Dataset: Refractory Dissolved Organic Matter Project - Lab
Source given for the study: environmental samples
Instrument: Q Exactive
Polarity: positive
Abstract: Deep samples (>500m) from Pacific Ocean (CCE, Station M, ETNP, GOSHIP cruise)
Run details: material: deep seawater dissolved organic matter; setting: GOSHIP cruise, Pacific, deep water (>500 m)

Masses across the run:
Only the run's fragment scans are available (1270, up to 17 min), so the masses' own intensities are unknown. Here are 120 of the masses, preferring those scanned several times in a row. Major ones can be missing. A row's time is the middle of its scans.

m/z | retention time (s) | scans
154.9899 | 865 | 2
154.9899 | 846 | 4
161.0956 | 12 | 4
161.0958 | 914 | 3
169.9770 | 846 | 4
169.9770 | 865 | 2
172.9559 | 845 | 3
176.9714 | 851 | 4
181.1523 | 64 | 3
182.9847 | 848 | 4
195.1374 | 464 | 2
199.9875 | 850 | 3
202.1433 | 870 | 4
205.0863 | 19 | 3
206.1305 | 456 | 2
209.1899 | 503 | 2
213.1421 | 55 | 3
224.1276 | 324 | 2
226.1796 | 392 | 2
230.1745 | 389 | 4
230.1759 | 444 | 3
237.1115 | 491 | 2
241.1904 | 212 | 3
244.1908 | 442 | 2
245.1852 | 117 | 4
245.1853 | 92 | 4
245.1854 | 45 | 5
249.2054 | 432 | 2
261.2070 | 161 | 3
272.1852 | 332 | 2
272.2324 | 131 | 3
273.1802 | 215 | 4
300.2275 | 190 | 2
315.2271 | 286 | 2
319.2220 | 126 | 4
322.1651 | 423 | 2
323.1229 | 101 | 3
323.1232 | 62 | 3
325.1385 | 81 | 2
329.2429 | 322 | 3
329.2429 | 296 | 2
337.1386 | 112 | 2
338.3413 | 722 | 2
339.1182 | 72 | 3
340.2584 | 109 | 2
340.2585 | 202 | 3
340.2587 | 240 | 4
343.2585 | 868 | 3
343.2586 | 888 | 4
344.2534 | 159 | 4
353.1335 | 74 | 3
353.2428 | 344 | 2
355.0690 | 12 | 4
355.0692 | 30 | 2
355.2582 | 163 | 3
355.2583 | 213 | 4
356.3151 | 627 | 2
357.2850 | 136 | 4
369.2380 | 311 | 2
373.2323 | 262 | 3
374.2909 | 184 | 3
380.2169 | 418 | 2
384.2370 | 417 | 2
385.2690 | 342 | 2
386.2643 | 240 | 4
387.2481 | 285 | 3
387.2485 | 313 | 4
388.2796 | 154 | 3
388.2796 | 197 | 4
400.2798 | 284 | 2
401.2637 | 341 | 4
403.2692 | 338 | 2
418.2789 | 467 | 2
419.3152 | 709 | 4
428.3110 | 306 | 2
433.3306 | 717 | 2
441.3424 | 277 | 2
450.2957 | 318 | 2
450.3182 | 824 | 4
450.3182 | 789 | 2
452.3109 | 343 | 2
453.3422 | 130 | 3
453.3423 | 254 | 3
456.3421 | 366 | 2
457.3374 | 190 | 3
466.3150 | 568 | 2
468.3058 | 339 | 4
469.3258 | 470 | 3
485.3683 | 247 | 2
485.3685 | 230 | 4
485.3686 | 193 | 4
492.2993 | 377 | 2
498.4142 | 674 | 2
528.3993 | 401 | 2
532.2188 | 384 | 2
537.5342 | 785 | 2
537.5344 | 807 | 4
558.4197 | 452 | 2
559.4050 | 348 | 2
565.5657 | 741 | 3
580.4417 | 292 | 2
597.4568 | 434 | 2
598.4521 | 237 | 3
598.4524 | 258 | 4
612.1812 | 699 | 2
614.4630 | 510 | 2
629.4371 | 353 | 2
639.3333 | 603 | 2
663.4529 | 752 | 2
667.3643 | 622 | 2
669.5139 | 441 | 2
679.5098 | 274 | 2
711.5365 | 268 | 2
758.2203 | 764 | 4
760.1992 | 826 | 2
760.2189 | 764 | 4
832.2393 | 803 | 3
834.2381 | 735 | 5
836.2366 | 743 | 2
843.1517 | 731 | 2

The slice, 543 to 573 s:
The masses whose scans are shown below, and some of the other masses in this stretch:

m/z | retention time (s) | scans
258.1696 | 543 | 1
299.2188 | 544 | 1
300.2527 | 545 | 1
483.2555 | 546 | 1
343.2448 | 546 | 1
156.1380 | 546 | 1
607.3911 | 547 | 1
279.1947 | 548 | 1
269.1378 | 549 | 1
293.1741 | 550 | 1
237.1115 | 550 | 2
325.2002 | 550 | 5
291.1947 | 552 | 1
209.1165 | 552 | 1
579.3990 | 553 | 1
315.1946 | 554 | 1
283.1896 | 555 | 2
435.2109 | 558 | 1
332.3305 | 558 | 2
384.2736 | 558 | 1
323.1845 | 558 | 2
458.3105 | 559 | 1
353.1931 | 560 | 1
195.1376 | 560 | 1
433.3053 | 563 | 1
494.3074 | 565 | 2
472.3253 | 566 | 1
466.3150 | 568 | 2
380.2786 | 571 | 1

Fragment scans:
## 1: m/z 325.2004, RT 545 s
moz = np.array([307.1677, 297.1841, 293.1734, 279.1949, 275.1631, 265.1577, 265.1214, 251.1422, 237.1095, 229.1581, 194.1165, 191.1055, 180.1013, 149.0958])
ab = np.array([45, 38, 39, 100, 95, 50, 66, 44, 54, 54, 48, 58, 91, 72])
Neutral losses: CH4O to 293.1734, CH2O2 to 279.1949. Tentative composition C18H29O5+.

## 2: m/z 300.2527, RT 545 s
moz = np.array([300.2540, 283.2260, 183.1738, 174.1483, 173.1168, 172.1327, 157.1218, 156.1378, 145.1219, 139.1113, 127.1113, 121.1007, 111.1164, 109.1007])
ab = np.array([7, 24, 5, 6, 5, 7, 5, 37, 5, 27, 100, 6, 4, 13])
The ion is C17H34NO3+.

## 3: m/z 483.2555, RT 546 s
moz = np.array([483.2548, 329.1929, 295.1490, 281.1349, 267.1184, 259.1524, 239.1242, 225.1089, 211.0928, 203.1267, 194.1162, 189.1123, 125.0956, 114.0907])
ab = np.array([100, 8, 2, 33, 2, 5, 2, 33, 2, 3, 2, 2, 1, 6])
Ion C23H40NaO9+, likely [M+Na]+ of C23H40O9; structure open. Likely class: Glycerolipids.

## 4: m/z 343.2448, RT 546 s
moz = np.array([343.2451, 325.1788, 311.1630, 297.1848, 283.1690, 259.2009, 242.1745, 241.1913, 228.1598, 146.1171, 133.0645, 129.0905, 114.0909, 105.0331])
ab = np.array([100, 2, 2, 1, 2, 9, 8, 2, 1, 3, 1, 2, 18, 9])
The ion is C17H36NaO5+. Another ion of the same compound would help confirm this.

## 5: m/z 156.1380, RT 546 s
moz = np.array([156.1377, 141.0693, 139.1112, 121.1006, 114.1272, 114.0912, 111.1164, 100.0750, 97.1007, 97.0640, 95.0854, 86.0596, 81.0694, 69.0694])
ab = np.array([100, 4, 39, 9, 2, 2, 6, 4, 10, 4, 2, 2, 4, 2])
The ion is C9H18NO+.

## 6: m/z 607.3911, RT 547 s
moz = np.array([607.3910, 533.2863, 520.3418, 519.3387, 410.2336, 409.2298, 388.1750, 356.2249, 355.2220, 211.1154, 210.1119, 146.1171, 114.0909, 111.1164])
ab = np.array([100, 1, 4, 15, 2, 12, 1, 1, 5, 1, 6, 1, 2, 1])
By mass alone: 146.1171 C7H16NO2+, 114.0909 C6H12NO+, 111.1164 C8H15+.

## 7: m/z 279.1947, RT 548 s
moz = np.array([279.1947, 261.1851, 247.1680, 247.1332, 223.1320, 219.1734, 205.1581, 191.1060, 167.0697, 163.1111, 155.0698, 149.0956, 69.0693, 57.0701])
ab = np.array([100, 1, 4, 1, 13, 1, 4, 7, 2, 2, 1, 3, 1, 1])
The ion is C17H27O3+.

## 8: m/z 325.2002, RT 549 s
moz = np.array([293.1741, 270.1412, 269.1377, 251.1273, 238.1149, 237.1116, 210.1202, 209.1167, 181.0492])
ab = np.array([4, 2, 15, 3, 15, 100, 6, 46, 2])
Neutral losses: C4H8 to 269.1377. Ion C18H29O5+, likely [M+H]+ of C18H28O5; structure open.

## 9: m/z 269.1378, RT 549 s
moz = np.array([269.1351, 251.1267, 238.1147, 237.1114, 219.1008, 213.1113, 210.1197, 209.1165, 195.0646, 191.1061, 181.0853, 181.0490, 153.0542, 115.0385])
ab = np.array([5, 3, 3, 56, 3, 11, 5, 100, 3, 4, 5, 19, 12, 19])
The ion is C14H21O5+.

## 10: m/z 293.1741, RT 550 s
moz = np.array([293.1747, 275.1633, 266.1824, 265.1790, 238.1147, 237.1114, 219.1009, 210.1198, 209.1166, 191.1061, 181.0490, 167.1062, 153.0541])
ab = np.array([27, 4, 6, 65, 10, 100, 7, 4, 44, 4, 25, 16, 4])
The ion is C17H25O4+.

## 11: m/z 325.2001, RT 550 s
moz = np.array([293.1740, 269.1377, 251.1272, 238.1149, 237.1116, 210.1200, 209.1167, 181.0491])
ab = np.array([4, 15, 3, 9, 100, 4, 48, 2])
Neutral losses: C4H8 to 269.1377. Ion C18H29O5+, likely [M+H]+ of C18H28O5; structure open.

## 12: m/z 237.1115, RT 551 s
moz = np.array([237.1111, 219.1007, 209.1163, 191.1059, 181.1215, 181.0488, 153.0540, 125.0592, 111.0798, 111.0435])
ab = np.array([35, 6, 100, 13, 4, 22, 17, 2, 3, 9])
The ion is C13H17O4+.

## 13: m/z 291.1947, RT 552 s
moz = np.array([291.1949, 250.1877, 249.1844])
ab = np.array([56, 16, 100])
The ion is C18H27O3+.

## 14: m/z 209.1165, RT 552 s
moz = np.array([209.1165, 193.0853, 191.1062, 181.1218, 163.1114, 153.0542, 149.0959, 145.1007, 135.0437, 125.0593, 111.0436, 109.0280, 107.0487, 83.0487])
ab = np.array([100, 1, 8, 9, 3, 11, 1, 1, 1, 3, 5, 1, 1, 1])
The ion is C12H17O3+.

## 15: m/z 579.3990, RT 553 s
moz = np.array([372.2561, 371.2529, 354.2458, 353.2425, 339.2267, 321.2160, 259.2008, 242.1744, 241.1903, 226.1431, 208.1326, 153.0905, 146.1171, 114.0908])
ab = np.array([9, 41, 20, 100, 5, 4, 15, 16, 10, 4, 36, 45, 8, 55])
Ion C32H55N2O7+, likely [M+H]+ of C32H54N2O7; structure open.

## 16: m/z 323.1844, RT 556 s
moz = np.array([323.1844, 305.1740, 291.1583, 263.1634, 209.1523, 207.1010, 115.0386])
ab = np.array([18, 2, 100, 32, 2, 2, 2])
Ion C18H27O5+, likely [M+H]+ of C18H26O5; structure open.

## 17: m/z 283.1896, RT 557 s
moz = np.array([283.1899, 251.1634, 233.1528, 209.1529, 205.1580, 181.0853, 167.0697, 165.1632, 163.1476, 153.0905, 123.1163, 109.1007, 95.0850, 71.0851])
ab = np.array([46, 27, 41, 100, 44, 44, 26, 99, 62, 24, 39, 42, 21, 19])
Ion C16H27O4+, likely [M+H]+ of C16H26O4; structure open.

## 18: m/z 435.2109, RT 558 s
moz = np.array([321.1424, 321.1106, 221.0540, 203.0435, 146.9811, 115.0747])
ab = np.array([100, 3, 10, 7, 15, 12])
Ion C18H37NaO8P+, likely [M+Na]+ of C18H37O8P; structure open. Likely class: Organic phosphoric acids and derivatives.
Candidates for C18H37O8P [M+Na]+, with the chance of each: bis(2-butoxyethyl) 2-(4-oxobutoxy)ethyl phosphate, CCCCOCCOP(=O)(OCCOCCCC)OCCOCCCC=O: 11%; CCCCOCCOP(=O)(OCCOCCCC)OCCOC(=O)CCC (in silico): 8%; CCCCOCCOP(=O)(OCCOCCCC)OCCOC(=O)C(C)C (in silico): 3%; not listed: 78%

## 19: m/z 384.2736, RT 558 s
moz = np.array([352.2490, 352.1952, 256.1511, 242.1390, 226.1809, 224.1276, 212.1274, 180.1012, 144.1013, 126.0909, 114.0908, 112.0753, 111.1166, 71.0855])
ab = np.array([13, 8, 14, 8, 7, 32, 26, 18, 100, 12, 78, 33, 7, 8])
Tentative composition C21H38NO5+.

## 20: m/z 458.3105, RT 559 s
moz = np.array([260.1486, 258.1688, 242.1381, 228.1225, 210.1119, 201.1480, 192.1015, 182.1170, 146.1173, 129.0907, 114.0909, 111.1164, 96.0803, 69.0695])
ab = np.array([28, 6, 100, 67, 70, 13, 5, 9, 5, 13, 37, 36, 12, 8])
Tentative composition C24H44NO7+.

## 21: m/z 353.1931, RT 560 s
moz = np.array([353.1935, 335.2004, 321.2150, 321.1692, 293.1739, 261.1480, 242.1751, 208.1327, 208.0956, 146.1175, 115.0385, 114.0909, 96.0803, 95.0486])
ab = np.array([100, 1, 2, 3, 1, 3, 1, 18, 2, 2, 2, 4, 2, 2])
By mass alone: 146.1175 C7H16NO2+, 115.0385 C5H7O3+, 114.0909 C6H12NO+, 96.0803 C6H10N+, 95.0486 C6H7O+.

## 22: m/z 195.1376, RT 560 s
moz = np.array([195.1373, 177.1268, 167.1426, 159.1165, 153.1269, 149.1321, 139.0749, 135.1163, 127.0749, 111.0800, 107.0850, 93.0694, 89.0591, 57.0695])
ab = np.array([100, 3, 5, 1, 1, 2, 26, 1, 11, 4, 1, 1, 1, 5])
The ion is C12H19O2+.

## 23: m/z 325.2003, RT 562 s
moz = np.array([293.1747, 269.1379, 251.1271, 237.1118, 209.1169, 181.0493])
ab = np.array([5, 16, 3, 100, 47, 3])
Neutral losses: C4H8 to 269.1379. Ion C18H29O5+, likely [M+H]+ of C18H28O5; structure open. A better scan would help confirm this.

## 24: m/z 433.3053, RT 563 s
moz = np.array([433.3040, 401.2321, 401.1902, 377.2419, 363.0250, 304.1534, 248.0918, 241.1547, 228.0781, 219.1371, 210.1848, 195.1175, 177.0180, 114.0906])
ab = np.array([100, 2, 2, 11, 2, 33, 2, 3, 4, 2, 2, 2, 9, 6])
Neutral losses: C4H8 to 377.2419. Ion C25H41N2O4+, likely [M+H]+ of C25H40N2O4; structure open.

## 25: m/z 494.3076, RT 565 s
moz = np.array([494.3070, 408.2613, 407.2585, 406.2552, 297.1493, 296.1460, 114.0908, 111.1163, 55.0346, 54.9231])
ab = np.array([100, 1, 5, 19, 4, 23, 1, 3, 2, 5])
Ion C25H45NNaO7+, likely [M+Na]+ of C25H45NO7; structure open. Another ion of the same compound would help confirm this.

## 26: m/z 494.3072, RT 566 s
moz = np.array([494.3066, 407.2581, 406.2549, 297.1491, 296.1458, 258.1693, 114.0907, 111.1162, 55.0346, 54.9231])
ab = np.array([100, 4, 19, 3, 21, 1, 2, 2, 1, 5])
Ion C25H45NNaO7+, likely [M+Na]+ of C25H45NO7; structure open. Another ion of the same compound would help confirm this.

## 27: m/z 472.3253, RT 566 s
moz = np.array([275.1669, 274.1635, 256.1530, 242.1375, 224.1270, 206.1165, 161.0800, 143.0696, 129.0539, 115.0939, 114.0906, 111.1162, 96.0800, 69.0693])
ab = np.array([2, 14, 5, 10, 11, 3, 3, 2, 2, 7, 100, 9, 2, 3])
Comes out with scan 25, and the two masses fit one molecule, C25H45NO7, as [M+Na]+ there and [M+H]+ here. So this ion is probably C25H46NO7+.

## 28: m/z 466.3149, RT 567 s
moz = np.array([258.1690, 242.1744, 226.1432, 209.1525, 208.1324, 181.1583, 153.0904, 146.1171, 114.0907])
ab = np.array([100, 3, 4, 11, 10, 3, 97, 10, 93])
The ion is C26H44NO6+.

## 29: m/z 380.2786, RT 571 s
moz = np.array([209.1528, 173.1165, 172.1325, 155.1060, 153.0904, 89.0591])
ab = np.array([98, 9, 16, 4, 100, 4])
The ion is C22H38NO4+.

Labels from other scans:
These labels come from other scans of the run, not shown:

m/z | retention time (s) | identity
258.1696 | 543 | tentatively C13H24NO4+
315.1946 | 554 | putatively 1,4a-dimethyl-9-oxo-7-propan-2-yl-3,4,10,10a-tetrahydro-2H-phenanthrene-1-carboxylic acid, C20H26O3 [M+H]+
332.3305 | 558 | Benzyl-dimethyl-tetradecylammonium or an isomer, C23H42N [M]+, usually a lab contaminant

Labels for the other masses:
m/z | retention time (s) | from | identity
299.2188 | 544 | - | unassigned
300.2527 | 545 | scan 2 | C17H34NO3+
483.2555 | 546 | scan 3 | probably C23H40O9 [M+Na]+
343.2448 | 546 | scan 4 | probably C17H36NaO5+
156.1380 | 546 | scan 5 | C9H18NO+
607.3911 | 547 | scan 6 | unassigned
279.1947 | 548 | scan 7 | C17H27O3+
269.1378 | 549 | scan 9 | C14H21O5+
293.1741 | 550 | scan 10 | C17H25O4+
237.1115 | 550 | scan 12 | C13H17O4+
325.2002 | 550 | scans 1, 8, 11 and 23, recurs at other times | probably C18H28O5 [M+H]+ (perhaps background, or a peak's tail)
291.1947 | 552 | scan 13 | C18H27O3+
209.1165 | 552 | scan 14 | C12H17O3+
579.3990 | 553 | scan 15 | probably C32H54N2O7 [M+H]+
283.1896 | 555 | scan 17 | probably C16H26O4 [M+H]+
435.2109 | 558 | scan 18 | probably C18H37O8P [M+Na]+
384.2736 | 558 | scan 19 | tentatively C21H38NO5+
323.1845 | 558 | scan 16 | probably C18H26O5 [M+H]+
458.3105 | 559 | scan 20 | tentatively C24H44NO7+
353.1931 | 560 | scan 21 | unassigned
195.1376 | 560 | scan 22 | C12H19O2+
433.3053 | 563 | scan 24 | probably C25H40N2O4 [M+H]+
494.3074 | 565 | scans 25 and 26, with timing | probably [M+Na]+ of the molecule that gives 472.3253 (C25H45NO7)
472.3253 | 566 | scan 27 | probably C25H45NO7 [M+H]+
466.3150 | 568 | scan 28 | C26H44NO6+
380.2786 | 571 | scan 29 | C22H38NO4+

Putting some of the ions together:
- At 566 s, 2 masses probably come from one molecule, C25H45NO7: 472.3253 [M+H]+ and 494.3074 [M+Na]+.